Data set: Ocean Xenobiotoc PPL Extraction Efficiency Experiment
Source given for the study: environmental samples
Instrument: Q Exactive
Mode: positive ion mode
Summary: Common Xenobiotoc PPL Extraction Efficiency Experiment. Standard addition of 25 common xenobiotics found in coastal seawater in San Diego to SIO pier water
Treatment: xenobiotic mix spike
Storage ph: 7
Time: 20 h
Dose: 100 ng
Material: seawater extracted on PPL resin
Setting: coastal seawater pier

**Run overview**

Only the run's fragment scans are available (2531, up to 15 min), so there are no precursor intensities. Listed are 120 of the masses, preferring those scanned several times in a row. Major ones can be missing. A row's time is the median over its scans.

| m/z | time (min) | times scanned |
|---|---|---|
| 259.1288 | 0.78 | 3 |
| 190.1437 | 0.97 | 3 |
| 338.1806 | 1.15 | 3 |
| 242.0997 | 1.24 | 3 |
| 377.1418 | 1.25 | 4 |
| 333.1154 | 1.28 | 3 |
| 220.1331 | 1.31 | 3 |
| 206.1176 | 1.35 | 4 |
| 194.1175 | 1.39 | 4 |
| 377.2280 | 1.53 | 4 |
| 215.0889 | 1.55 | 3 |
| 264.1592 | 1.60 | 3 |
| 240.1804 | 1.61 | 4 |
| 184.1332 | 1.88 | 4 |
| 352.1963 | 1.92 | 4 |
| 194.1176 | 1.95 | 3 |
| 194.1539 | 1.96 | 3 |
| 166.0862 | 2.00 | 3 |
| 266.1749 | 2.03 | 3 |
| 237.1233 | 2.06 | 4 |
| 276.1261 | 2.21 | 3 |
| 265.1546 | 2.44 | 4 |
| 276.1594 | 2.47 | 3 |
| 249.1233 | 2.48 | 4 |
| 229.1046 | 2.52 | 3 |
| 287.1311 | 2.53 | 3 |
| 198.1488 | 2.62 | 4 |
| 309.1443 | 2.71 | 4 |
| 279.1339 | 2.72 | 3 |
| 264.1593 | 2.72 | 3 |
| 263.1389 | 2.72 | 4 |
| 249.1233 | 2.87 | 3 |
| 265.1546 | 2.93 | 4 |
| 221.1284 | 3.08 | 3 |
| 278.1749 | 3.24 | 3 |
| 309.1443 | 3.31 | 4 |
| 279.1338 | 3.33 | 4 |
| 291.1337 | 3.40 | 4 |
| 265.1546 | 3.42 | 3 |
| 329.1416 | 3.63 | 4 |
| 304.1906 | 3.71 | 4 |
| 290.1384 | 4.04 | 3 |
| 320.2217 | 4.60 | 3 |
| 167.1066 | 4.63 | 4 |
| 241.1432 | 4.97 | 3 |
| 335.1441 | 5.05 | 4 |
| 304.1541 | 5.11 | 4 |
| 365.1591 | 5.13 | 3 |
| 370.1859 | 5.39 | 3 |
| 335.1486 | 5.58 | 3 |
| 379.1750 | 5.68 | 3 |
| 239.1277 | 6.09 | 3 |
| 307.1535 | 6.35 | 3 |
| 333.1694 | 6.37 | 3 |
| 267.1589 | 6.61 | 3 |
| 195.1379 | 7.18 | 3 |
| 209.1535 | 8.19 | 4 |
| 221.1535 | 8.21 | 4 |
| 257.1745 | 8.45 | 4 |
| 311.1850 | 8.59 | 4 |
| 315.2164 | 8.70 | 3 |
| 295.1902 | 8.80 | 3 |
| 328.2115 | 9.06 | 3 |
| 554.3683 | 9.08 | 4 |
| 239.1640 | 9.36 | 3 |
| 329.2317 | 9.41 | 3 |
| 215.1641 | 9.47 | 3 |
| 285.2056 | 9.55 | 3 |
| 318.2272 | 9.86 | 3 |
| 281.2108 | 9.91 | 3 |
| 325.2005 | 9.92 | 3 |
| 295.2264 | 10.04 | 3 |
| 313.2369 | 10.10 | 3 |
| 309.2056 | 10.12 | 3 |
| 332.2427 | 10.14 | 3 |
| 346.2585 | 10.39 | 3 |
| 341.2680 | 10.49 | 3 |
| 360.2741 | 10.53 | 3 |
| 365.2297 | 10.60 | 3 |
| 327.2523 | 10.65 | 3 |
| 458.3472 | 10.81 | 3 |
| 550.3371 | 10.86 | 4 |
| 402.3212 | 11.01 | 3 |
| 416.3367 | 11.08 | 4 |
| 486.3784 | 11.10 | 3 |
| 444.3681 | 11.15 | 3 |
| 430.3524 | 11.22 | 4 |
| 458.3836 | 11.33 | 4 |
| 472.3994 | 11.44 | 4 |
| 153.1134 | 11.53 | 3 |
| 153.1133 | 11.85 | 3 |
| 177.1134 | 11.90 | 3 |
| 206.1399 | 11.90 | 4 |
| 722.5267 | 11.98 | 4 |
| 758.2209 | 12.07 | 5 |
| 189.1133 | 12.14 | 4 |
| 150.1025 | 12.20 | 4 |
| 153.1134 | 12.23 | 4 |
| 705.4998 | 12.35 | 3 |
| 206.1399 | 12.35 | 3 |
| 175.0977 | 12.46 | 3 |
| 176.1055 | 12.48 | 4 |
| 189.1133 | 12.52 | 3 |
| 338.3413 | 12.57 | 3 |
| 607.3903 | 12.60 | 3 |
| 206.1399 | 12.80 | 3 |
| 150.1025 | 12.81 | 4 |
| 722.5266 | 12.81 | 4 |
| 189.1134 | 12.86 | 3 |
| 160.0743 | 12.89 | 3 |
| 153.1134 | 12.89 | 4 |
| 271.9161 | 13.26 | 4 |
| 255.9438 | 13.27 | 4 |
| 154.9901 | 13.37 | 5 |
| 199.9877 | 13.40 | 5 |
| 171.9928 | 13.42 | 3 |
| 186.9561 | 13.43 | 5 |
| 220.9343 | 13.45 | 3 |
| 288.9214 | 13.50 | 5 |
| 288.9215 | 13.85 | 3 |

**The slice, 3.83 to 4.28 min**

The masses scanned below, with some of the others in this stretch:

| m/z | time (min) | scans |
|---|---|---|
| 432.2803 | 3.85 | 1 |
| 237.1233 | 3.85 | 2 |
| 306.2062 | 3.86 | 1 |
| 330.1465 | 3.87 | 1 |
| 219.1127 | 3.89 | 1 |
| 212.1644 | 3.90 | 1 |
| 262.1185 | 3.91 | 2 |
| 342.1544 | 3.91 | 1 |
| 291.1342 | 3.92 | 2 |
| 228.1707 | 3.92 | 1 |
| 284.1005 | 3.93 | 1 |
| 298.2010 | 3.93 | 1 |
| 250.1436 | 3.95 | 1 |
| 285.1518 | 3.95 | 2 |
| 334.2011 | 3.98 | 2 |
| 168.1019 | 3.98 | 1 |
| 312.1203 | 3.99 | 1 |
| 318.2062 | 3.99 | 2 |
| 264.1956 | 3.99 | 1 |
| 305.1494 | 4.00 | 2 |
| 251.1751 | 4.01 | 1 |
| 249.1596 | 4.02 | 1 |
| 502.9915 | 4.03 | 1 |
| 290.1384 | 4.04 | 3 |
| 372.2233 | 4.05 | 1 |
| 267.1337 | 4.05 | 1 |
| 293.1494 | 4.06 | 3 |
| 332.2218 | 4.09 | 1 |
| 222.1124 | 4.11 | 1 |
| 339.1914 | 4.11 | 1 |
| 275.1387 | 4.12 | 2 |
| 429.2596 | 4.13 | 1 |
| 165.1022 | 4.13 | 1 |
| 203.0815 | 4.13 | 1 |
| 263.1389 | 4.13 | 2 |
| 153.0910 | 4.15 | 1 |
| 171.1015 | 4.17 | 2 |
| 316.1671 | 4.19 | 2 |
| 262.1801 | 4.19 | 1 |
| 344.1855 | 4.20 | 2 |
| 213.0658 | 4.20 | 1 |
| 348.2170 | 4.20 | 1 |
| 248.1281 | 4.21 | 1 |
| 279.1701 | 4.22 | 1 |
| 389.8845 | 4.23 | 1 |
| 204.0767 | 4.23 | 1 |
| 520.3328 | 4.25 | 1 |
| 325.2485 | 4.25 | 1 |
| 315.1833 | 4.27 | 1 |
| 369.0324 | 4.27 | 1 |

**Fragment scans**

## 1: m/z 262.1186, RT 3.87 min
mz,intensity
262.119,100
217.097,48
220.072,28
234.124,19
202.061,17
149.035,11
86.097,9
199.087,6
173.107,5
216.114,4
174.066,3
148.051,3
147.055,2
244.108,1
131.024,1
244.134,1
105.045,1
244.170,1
Imazapyr, C13H15N3O3, [M+H]+, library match (level 2). SMILES CC(C)C1(C)N=C(c2ncccc2C(=O)O)NC1=O.
Fragment ions: 86.097 C5H12N+ (loss of C8H4N2O3) | 105.045 C6H5N2+ (loss of C7H11NO3) | 147.055 C8H7N2O+ (loss of C5H9NO2) | 148.051 C7H6N3O+ (loss of C6H10O2) | 149.035 C7H5N2O2+ (loss of C6H11NO) | 173.107 C11H13N2+ (loss of C2H3NO3) | 174.066 C9H8N3O+ (loss of C4H8O2) | 199.087 C12H11N2O+ (loss of CH5NO2) | 202.061 C10H8N3O2+ (loss of C3H8O) | 216.114 C12H14N3O+ (loss of CH2O2) | 217.097 C12H13N2O2+ (loss of CH3NO) | 220.072 C10H10N3O3+ (loss of C3H6) | 234.124 C12H16N3O2+ (loss of CO) | 244.108 C13H14N3O2+ (loss of H2O) | 262.119 C13H16N3O3+ (precursor)

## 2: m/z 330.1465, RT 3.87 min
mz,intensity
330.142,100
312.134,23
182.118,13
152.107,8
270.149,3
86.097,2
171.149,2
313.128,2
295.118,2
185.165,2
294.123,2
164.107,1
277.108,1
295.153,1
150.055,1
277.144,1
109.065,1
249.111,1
Low-mass fragments fit 164.107 C10H14NO+, 152.107 C9H14NO+, 86.097 C5H12N+.

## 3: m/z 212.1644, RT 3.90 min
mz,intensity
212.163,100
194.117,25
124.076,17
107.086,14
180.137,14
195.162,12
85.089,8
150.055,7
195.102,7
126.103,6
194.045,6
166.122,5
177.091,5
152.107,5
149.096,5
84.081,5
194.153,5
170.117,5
Losses from the precursor: C3H6 to 170.117, C2H6O to 166.122. Low-mass fragments fit 124.076 C7H10NO+, 107.086 C8H11+, 84.081 C5H10N+.

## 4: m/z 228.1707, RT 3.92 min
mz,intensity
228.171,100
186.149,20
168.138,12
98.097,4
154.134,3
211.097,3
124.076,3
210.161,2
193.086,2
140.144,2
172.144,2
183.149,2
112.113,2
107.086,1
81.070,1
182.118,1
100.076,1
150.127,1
Tentative composition C11H22N3O2+.
Fragment ions: 81.070 C6H9+ (loss of C5H13N3O2) | 98.097 C6H12N+ (loss of C5H10N2O2) | 100.076 C5H10NO+ (loss of C6H12N2O) | 107.086 C8H11+ (loss of C3H11N3O2) | 112.113 C7H14N+ (loss of C4H8N2O2) | 124.076 C7H10NO+ (loss of C4H12N2O) | 140.144 C9H18N+ (loss of C2H4N2O2) | 150.127 C10H16N+ (loss of CH6N2O2) | 154.134 C8H16N3+ (loss of C3H6O2) | 168.138 C10H18NO+ (loss of CH4N2O) | 172.144 C8H18N3O+ (loss of C3H4O) | 182.118 C10H16NO2+ (loss of CH6N2) | 183.149 C10H19N2O+ (loss of CH3NO) | 186.149 C10H20NO2+ (loss of CH2N2) | 210.161 C11H20N3O+ (loss of H2O) | 228.171 C11H22N3O2+ (precursor)

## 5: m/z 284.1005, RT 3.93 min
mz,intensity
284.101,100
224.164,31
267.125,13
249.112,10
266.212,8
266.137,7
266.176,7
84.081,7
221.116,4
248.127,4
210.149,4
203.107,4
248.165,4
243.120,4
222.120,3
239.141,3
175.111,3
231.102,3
Elutes with scan 1, and the two masses fit one molecule, C13H15N3O3, as [M+H]+ there and [M+Na]+ here. So this ion is probably C13H15N3NaO3+.

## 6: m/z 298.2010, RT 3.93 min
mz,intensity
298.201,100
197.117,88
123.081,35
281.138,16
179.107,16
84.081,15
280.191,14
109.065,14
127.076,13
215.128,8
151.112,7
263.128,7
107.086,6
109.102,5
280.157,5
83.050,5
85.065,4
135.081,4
Tentative composition C16H28NO4+.
Fragment ions: 83.050 C5H7O+ | 84.081 C5H10N+ | 85.065 C5H9O+ | 107.086 C8H11+ (loss of C8H17NO4) | 109.065 C7H9O+ (loss of C9H19NO3) | 109.102 C8H13+ (loss of C8H15NO4) | 123.081 C8H11O+ (loss of C8H17NO3) | 127.076 C7H11O2+ (loss of C9H17NO2) | 135.081 C9H11O+ (loss of C7H17NO3) | 151.112 C10H15O+ (loss of C6H13NO3) | 179.107 C11H15O2+ (loss of C5H13NO2) | 197.117 C11H17O3+ (loss of C5H11NO) | 215.128 C11H19O4+ (loss of C5H9N) | 280.191 C16H26NO3+ (loss of H2O) | 298.201 C16H28NO4+ (precursor)

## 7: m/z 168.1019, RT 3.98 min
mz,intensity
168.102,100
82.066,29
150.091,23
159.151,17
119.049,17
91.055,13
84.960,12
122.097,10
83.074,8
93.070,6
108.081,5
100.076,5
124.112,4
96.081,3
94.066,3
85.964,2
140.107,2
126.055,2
The ion is C9H14NO2+.
Fragment ions: 82.066 C5H8N+ (loss of C4H6O2) | 91.055 C7H7+ (loss of C2H7NO2) | 93.070 C7H9+ (loss of C2H5NO2) | 94.066 C6H8N+ (loss of C3H6O2) | 96.081 C6H10N+ (loss of C3H4O2) | 100.076 C5H10NO+ (loss of C4H4O) | 108.081 C7H10N+ (loss of C2H4O2) | 119.049 C8H7O+ | 122.097 C8H12N+ (loss of CH2O2) | 124.112 C8H14N+ (loss of CO2) | 126.055 C6H8NO2+ (loss of C3H6) | 140.107 C8H14NO+ (loss of CO) | 150.091 C9H12NO+ (loss of H2O) | 168.102 C9H14NO2+ (precursor)

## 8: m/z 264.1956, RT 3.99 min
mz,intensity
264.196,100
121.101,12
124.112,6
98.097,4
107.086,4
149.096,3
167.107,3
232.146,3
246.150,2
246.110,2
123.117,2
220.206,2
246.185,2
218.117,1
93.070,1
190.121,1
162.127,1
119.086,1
The ion is C16H26NO2+.
Fragment ions: 93.070 C7H9+ (loss of C9H17NO2) | 98.097 C6H12N+ (loss of C10H14O2) | 107.086 C8H11+ (loss of C8H15NO2) | 119.086 C9H11+ (loss of C7H15NO2) | 123.117 C9H15+ (loss of C7H11NO2) | 124.112 C8H14N+ (loss of C8H12O2) | 149.096 C10H13O+ (loss of C6H13NO) | 162.127 C11H16N+ (loss of C5H10O2) | 167.107 C10H15O2+ (loss of C6H11N) | 220.206 C15H26N+ (loss of CO2) | 232.146 C15H20O2+• | 246.185 C16H24NO+ (loss of H2O) | 264.196 C16H26NO2+ (precursor)

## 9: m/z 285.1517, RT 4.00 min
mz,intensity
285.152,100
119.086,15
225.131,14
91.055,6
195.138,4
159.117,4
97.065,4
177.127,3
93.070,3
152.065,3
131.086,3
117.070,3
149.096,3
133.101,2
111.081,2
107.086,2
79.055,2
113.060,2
Tentative composition C15H25O3S+.
Fragment ions: 79.055 C6H7+ | 91.055 C7H7+ (loss of C8H18O3S) | 93.070 C7H9+ (loss of C8H16O3S) | 97.065 C6H9O+ (loss of C9H16O2S) | 107.086 C8H11+ (loss of C7H14O3S) | 111.081 C7H11O+ (loss of C8H14O2S) | 113.060 C6H9O2+ (loss of C9H16OS) | 117.070 C9H9+ | 119.086 C9H11+ (loss of C6H14O3S) | 131.086 C10H11+ | 149.096 C10H13O+ (loss of C5H12O2S) | 152.065 C9H12S+• | 159.117 C12H15+ | 177.127 C12H17O+ (loss of C3H8O2S) | 195.138 C12H19O2+ (loss of C3H6OS) | 225.131 C13H21OS+ (loss of C2H4O2) | 285.152 C15H25O3S+ (precursor)

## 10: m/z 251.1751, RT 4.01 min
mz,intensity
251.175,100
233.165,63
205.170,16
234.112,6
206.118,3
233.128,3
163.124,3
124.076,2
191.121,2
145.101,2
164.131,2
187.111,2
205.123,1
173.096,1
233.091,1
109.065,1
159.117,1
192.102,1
Likely formula C14H22N2O2 ([M+H]+, ion C14H23N2O2+).
Fragment ions: 163.124 C10H15N2+ (loss of C4H8O2) | 205.170 C13H21N2+ (loss of CH2O2) | 206.118 C12H16NO2+ (loss of C2H7N) | 233.165 C14H21N2O+ (loss of H2O) | 251.175 C14H23N2O2+ (precursor)

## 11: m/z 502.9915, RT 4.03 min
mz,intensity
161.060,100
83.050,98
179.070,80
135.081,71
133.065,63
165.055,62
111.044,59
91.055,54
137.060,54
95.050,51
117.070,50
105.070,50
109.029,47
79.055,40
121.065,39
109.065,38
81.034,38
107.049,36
Low-mass fragments fit 135.081 C9H11O+, 121.065 C8H9O+, 117.070 C9H9+, 111.044 C6H7O2+, 109.065 C7H9O+, 109.029 C6H5O2+, 107.049 C7H7O+, 105.070 C8H9+, 95.050 C6H7O+, 91.055 C7H7+, 83.050 C5H7O+, 81.034 C5H5O+, 79.055 C6H7+.

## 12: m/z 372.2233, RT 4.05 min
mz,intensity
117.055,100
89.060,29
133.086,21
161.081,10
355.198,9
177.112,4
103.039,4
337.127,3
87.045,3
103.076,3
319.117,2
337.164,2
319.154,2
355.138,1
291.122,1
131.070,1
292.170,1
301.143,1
Likely COC(=O)COCCOCCOCCOCCOCCOCCO (C15H30O9, [M+NH4]+).
Fragment ions: 89.060 C4H9O2+ | 117.055 C5H9O3+ | 161.081 C7H13O4+ | 177.112 C8H17O4+ (loss of C7H17NO5) | 355.198 C15H31O9+ (loss of NH3)
Possible structures for C15H30O9 [M+NH4]+ (probability): COC(=O)COCCOCCOCCOCCOCCOCCO: 0.73 | O=C(O)CCOCCOCCOCCOCCOCCOCCO: 0.05 | something else: 0.22

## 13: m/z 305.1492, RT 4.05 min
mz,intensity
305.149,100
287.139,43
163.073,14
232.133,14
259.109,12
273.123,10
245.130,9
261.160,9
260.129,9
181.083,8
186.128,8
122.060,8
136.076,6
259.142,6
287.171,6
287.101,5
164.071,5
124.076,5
Tentative composition C16H21N2O4+.

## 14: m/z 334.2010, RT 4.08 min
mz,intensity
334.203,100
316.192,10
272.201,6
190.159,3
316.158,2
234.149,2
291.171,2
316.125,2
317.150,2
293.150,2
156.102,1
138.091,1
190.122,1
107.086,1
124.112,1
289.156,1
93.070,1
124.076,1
Likely formula C19H27NO4 ([M+H]+, ion C19H28NO4+).
Fragment ions: 93.070 C7H9+ | 107.086 C8H11+ | 124.076 C7H10NO+ | 124.112 C8H14N+ | 138.091 C8H12NO+ (loss of C11H16O3) | 156.102 C8H14NO2+ (loss of C11H14O2) | 190.122 C12H16NO+ (loss of C7H12O3) | 190.159 C13H20N+ (loss of C6H8O4) | 234.149 C14H20NO2+ (loss of C5H8O2) | 272.201 C18H26NO+ (loss of CH2O3) | 316.192 C19H26NO3+ (loss of H2O) | 334.203 C19H28NO4+ (precursor)

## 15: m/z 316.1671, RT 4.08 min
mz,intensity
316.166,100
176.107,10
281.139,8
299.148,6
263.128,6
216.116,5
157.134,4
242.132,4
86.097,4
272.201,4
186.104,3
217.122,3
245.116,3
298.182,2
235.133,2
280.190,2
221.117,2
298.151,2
Probably not a sample metabolite as such: calcium adduct ion, CaC13H28N2O4+.

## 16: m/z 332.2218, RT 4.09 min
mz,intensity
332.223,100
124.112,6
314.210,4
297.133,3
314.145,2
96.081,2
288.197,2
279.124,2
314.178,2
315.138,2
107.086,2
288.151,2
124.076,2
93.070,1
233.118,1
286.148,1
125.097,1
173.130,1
Tentative composition C20H30NO3+.
Fragment ions: 93.070 C7H9+ | 96.081 C6H10N+ | 107.086 C8H11+ | 124.076 C7H10NO+ | 124.112 C8H14N+ | 125.097 C8H13O+ | 233.118 C14H17O3+ (loss of C6H13N) | 288.197 C18H26NO2+ (loss of C2H4O) | 332.223 C20H30NO3+ (precursor)

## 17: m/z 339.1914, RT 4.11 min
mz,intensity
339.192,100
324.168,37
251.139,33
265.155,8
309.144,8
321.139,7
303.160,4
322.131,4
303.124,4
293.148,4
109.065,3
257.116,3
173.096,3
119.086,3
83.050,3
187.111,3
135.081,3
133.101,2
Low-mass fragments fit 135.081 C9H11O+, 119.086 C9H11+, 109.065 C7H9O+, 83.050 C5H7O+.

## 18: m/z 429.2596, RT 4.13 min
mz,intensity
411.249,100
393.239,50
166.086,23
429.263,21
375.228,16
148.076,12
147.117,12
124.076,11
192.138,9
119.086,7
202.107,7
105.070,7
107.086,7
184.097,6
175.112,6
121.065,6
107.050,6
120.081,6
Likely formula C21H36N2O7 ([M+H]+, ion C21H37N2O7+).
Fragment ions: 105.070 C8H9+ | 107.050 C7H7O+ | 107.086 C8H11+ | 119.086 C9H11+ | 120.081 C8H10N+ | 121.065 C8H9O+ | 124.076 C7H10NO+ | 147.117 C11H15+ | 148.076 C9H10NO+ | 166.086 C9H12NO2+ | 175.112 C12H15O+ | 184.097 C9H14NO3+ | 192.138 C12H18NO+ | 202.107 C9H16NO4+ | 375.228 C21H31N2O4+ (loss of 3 H2O) | 393.239 C21H33N2O5+ (loss of 2 H2O) | 411.249 C21H35N2O6+ (loss of H2O) | 429.263 C21H37N2O7+ (precursor)

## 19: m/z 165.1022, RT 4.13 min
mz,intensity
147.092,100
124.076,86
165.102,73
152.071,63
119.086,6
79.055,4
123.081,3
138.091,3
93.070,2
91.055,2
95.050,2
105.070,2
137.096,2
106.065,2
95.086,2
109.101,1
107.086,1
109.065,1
The ion is C9H13N2O+.
Fragment ions: 124.076 C7H10NO+ (loss of C2H3N) | 147.092 C9H11N2+ (loss of H2O) | 165.102 C9H13N2O+ (precursor)

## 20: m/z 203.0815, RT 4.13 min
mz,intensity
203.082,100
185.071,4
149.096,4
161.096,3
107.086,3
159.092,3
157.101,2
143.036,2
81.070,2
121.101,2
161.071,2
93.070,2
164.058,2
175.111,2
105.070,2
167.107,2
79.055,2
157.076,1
Likely formula C11H10N2O2 ([M+H]+, ion C11H11N2O2+).
Fragment ions: 79.055 C6H7+ (loss of C5H4N2O2) | 93.070 C7H9+ (loss of C4H2N2O2) | 105.070 C8H9+ (loss of C3H2N2O2) | 107.086 C8H11+ (loss of C3N2O2) | 157.076 C10H9N2+ (loss of CH2O2) | 159.092 C10H11N2+ (loss of CO2) | 161.071 C9H9N2O+ (loss of C2H2O) | 164.058 C8H8N2O2+• | 185.071 C11H9N2O+ (loss of H2O) | 203.082 C11H11N2O2+ (precursor)

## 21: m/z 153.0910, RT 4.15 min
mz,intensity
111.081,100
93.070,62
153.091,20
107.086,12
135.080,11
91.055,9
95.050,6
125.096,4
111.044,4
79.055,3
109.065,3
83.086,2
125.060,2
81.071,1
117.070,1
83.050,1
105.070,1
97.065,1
The ion is C9H13O2+.
Fragment ions: 91.055 C7H7+ (loss of C2H6O2) | 93.070 C7H9+ (loss of C2H4O2) | 95.050 C6H7O+ (loss of C3H6O) | 107.086 C8H11+ (loss of CH2O2) | 111.081 C7H11O+ (loss of C2H2O) | 125.096 C8H13O+ (loss of CO) | 135.080 C9H11O+ (loss of H2O) | 153.091 C9H13O2+ (precursor)

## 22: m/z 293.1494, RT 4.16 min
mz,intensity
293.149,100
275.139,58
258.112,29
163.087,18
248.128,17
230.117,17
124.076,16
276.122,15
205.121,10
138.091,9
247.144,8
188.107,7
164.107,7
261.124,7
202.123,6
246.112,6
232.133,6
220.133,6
The ion is C15H21N2O4+.
Fragment ions: 124.076 C7H10NO+ (loss of C8H11NO3) | 138.091 C8H12NO+ (loss of C7H9NO3) | 163.087 C9H11N2O+ (loss of C6H10O3) | 164.107 C10H14NO+ (loss of C5H7NO3) | 188.107 C12H14NO+ (loss of C3H7NO3) | 202.123 C13H16NO+ (loss of C2H5NO3) | 220.133 C13H18NO2+ (loss of C2H3NO2) | 230.117 C14H16NO2+ (loss of CH5NO2) | 232.133 C14H18NO2+ (loss of CH3NO2) | 246.112 C14H16NO3+ (loss of CH5NO) | 247.144 C14H19N2O2+ (loss of CH2O2) | 258.112 C15H16NO3+ (loss of H2O + NH3) | 261.124 C14H17N2O3+ (loss of CH4O) | 275.139 C15H19N2O3+ (loss of H2O) | 293.149 C15H21N2O4+ (precursor)
Possible structures for C15H20N2O4 [M+H]+ (probability): Bripiodionen, CC(C)C1OC(=C2C(=O)C(CC(N)=O)N=C2O)C=CC1C: 0.18 | Epiderstatin, CC1CC(C)C(O)=NC1=CC(=O)CC1CC(=O)N=C(O)C1: 0.12 | CC1CC(C)C(O)=C(C(=N)CC2CC(=O)NC(=O)C2)C1=O: 0.03 | something else: 0.67

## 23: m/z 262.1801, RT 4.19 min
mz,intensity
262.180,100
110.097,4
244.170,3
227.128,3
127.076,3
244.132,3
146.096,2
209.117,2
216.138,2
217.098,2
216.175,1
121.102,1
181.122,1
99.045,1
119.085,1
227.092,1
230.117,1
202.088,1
The ion is C16H24NO2+.
Fragment ions: 99.045 C5H7O2+ (loss of C11H17N) | 110.097 C7H12N+ (loss of C9H12O2) | 119.085 C9H11+ (loss of C7H13NO2) | 127.076 C7H11O2+ (loss of C9H13N) | 146.096 C10H12N+ (loss of C6H12O2) | 181.122 C11H17O2+ (loss of C5H7N) | 216.175 C15H22N+ (loss of CH2O2) | 244.170 C16H22NO+ (loss of H2O) | 262.180 C16H24NO2+ (precursor)

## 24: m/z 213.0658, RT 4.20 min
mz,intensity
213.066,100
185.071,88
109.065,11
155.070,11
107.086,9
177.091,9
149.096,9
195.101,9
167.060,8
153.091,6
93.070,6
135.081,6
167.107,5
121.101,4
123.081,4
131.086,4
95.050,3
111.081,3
Likely formula C12H8N2O2 ([M+H]+, ion C12H9N2O2+).
Fragment ions: 167.060 C11H7N2+ (loss of CH2O2) | 185.071 C11H9N2O+ (loss of CO) | 213.066 C12H9N2O2+ (precursor)
Possible structures for C12H8N2O2 [M+H]+ (probability): 9H-pyrido[3,4-b]indole-3-carboxylic acid, O=C(O)c1cc2c(cn1)[nH]c1ccccc12: 0.22 | something else: 0.78

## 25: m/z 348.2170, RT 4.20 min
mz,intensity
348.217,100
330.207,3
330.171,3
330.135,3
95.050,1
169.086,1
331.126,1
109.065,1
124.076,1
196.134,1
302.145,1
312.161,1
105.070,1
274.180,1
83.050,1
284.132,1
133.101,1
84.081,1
Tentative composition C20H30NO4+.
Fragment ions: 83.050 C5H7O+ | 84.081 C5H10N+ | 95.050 C6H7O+ | 105.070 C8H9+ | 109.065 C7H9O+ | 124.076 C7H10NO+ | 169.086 C9H13O3+ (loss of C11H17NO) | 196.134 C11H18NO2+ (loss of C9H12O2) | 274.180 C17H24NO2+ (loss of C3H6O2) | 330.207 C20H28NO3+ (loss of H2O) | 348.217 C20H30NO4+ (precursor)
Possible structures for C20H29NO4 [M+H]+ (probability): CON=C1CCC2(CO)C(C1)C(=O)CC1C3CCC(=O)C3(C)CCC12: 0.04 | CC12CCC3C(CCC45OC4C(O)=C(C(N)=O)CC35C)C1CCC2O: 0.03 | CON=C1CC2C3CCC(=O)C3(C)CCC2C2(C)CC(O)C(=O)CC12: 0.03 | something else: 0.90

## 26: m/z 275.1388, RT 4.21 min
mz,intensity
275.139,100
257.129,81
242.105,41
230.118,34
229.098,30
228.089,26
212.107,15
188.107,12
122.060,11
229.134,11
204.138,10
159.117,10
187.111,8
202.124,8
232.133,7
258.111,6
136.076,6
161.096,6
The ion is C15H19N2O3+.
Fragment ions: 122.060 C7H8NO+ (loss of C8H11NO2) | 136.076 C8H10NO+ (loss of C7H9NO2) | 159.117 C12H15+ (loss of C3H4N2O3) | 161.096 C11H13O+ (loss of C4H6N2O2) | 188.107 C12H14NO+ (loss of C3H5NO2) | 202.124 C13H16NO+ (loss of C2H3NO2) | 204.138 C13H18NO+ (loss of C2HNO2) | 212.107 C14H14NO+ (loss of CH5NO2) | 228.089 C13H12N2O2+• | 229.098 C13H13N2O2+ (loss of C2H6O) | 229.134 C14H17N2O+ (loss of CH2O2) | 230.118 C14H16NO2+ (loss of CH3NO) | 232.133 C14H18NO2+ (loss of HNCO) | 242.105 C14H14N2O2+• | 257.129 C15H17N2O2+ (loss of H2O) | 275.139 C15H19N2O3+ (precursor)

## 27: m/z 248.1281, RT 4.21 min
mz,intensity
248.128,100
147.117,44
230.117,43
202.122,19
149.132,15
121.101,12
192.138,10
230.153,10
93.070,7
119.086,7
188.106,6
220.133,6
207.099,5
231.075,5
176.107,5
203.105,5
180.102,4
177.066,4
The ion is C14H18NO3+.
Fragment ions: 93.070 C7H9+ (loss of C7H9NO3) | 119.086 C9H11+ (loss of C5H7NO3) | 147.117 C11H15+ (loss of C3H3NO3) | 149.132 C11H17+ (loss of C3HNO3) | 176.107 C11H14NO+ (loss of C3H4O2) | 180.102 C10H14NO2+ (loss of C4H4O) | 192.138 C12H18NO+ (loss of C2O2) | 202.122 C13H16NO+ (loss of CH2O2) | 220.133 C13H18NO2+ (loss of CO) | 230.117 C14H16NO2+ (loss of H2O) | 248.128 C14H18NO3+ (precursor)

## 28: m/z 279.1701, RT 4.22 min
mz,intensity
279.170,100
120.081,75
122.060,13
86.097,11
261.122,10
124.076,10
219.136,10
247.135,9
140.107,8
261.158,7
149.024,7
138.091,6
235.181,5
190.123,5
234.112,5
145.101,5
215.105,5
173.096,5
Likely formula C15H22N2O3 ([M+H]+, ion C15H23N2O3+).
Fragment ions: 86.097 C5H12N+ (loss of C10H11NO3) | 120.081 C8H10N+ (loss of C7H13NO3) | 122.060 C7H8NO+ (loss of C8H15NO2) | 124.076 C7H10NO+ (loss of C8H13NO2) | 138.091 C8H12NO+ (loss of C7H11NO2) | 140.107 C8H14NO+ (loss of C7H9NO2) | 145.101 C11H13+ (loss of C4H10N2O3) | 149.024 C8H5O3+ (loss of C7H18N2) | 173.096 C12H13O+ (loss of C3H10N2O2) | 190.123 C12H16NO+ (loss of C3H7NO2) | 234.112 C13H16NO3+ (loss of C2H7N) | 235.181 C14H23N2O+ (loss of CO2) | 279.170 C15H23N2O3+ (precursor)

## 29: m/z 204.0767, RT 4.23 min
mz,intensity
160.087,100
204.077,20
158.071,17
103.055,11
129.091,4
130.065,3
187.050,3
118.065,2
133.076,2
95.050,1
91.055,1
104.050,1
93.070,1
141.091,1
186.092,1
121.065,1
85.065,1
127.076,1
Likely formula C10H9N3O2 ([M+H]+, ion C10H10N3O2+).
Fragment ions: 103.055 C8H7+ (loss of C2H3N3O2) | 158.071 C9H8N3+ (loss of CH2O2) | 160.087 C9H10N3+ (loss of CO2) | 204.077 C10H10N3O2+ (precursor)

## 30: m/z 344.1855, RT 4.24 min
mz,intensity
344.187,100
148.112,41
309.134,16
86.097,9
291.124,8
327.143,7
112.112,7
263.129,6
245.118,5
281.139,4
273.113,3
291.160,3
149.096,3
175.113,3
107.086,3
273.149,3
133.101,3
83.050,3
Tentative composition C20H26NO4+. A better scan would help confirm this.
Fragment ions: 83.050 C5H7O+ | 86.097 C5H12N+ | 107.086 C8H11+ | 112.112 C7H14N+ | 148.112 C10H14N+ (loss of C10H12O4) | 149.096 C10H13O+ (loss of C10H13NO3) | 175.113 C12H15O+ (loss of C8H11NO3) | 245.118 C15H17O3+ (loss of C5H9NO) | 263.129 C15H19O4+ (loss of C5H7N) | 273.113 C16H17O4+ (loss of C4H9N) | 273.149 C17H21O3+ (loss of C3H5NO) | 291.160 C17H23O4+ (loss of C3H3N) | 344.187 C20H26NO4+ (precursor)

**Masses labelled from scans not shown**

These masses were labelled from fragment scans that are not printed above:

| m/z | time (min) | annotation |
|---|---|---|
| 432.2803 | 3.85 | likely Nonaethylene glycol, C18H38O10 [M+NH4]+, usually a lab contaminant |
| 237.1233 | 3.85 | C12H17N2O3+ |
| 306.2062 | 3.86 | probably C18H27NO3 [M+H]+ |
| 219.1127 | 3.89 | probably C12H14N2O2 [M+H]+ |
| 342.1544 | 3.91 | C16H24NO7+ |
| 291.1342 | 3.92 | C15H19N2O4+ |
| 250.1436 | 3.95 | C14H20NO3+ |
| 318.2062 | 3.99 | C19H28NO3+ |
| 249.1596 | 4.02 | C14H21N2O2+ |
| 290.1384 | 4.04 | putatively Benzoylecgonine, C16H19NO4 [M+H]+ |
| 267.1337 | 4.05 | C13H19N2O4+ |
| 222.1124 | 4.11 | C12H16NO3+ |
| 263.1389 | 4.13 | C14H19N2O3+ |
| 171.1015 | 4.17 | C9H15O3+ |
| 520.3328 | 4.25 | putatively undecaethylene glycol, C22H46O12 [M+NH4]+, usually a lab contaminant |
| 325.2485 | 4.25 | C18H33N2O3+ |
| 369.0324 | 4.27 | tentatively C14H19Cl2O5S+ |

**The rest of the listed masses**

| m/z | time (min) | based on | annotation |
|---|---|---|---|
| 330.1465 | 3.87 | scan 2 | unlabelled |
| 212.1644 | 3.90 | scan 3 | unlabelled |
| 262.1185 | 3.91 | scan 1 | putatively Imazapyr, C13H15N3O3 [M+H]+ |
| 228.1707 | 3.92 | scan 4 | tentatively C11H22N3O2+ |
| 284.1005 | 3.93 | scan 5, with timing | probably [M+Na]+ of the molecule that gives 262.1185 (putatively Imazapyr) |
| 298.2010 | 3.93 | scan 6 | tentatively C16H28NO4+ |
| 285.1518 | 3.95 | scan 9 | tentatively C15H25O3S+ |
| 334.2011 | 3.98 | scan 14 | probably C19H27NO4 [M+H]+ |
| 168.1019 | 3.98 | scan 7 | C9H14NO2+ |
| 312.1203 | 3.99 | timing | probably [M+Na]+ of the molecule that gives 290.1384 (putatively Benzoylecgonine) |
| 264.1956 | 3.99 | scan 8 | C16H26NO2+ |
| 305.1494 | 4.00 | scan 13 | tentatively C16H21N2O4+ |
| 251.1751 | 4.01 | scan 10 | probably C14H22N2O2 [M+H]+ |
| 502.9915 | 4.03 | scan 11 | unlabelled |
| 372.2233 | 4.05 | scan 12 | likely COC(=O)COCCOCCOCCOCCOCCOCCO, C15H30O9 [M+NH4]+, usually a lab contaminant |
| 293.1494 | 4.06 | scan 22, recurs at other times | C15H21N2O4+ (perhaps background, or a peak's tail) |
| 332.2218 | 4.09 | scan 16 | tentatively C20H30NO3+ |
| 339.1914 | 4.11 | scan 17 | unlabelled |
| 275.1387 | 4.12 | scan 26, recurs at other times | C15H19N2O3+ (perhaps background, or a peak's tail) |
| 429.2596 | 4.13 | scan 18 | probably C21H36N2O7 [M+H]+ |
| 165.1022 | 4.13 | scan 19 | C9H13N2O+ |
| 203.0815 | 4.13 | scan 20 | probably C11H10N2O2 [M+H]+ |
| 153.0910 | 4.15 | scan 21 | C9H13O2+ |
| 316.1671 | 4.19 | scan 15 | probably a calcium adduct ion |
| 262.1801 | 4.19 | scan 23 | C16H24NO2+ |
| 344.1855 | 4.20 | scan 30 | tentatively C20H26NO4+ |
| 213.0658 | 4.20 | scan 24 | probably C12H8N2O2 [M+H]+ |
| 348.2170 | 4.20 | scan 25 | tentatively C20H30NO4+ |
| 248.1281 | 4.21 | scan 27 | C14H18NO3+ |
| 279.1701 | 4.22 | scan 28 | probably C15H22N2O3 [M+H]+ |
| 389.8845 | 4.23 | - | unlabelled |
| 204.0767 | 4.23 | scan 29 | probably C10H9N3O2 [M+H]+ |
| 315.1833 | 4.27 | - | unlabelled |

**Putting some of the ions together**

- At 3.91 min, 2 masses probably come from one molecule, putatively Imazapyr (C13H15N3O3): 262.1185 [M+H]+ and 284.1005 [M+Na]+.
- At 4.04 min, 2 masses probably come from one molecule, putatively Benzoylecgonine (C16H19NO4): 290.1384 [M+H]+ and 312.1203 [M+Na]+.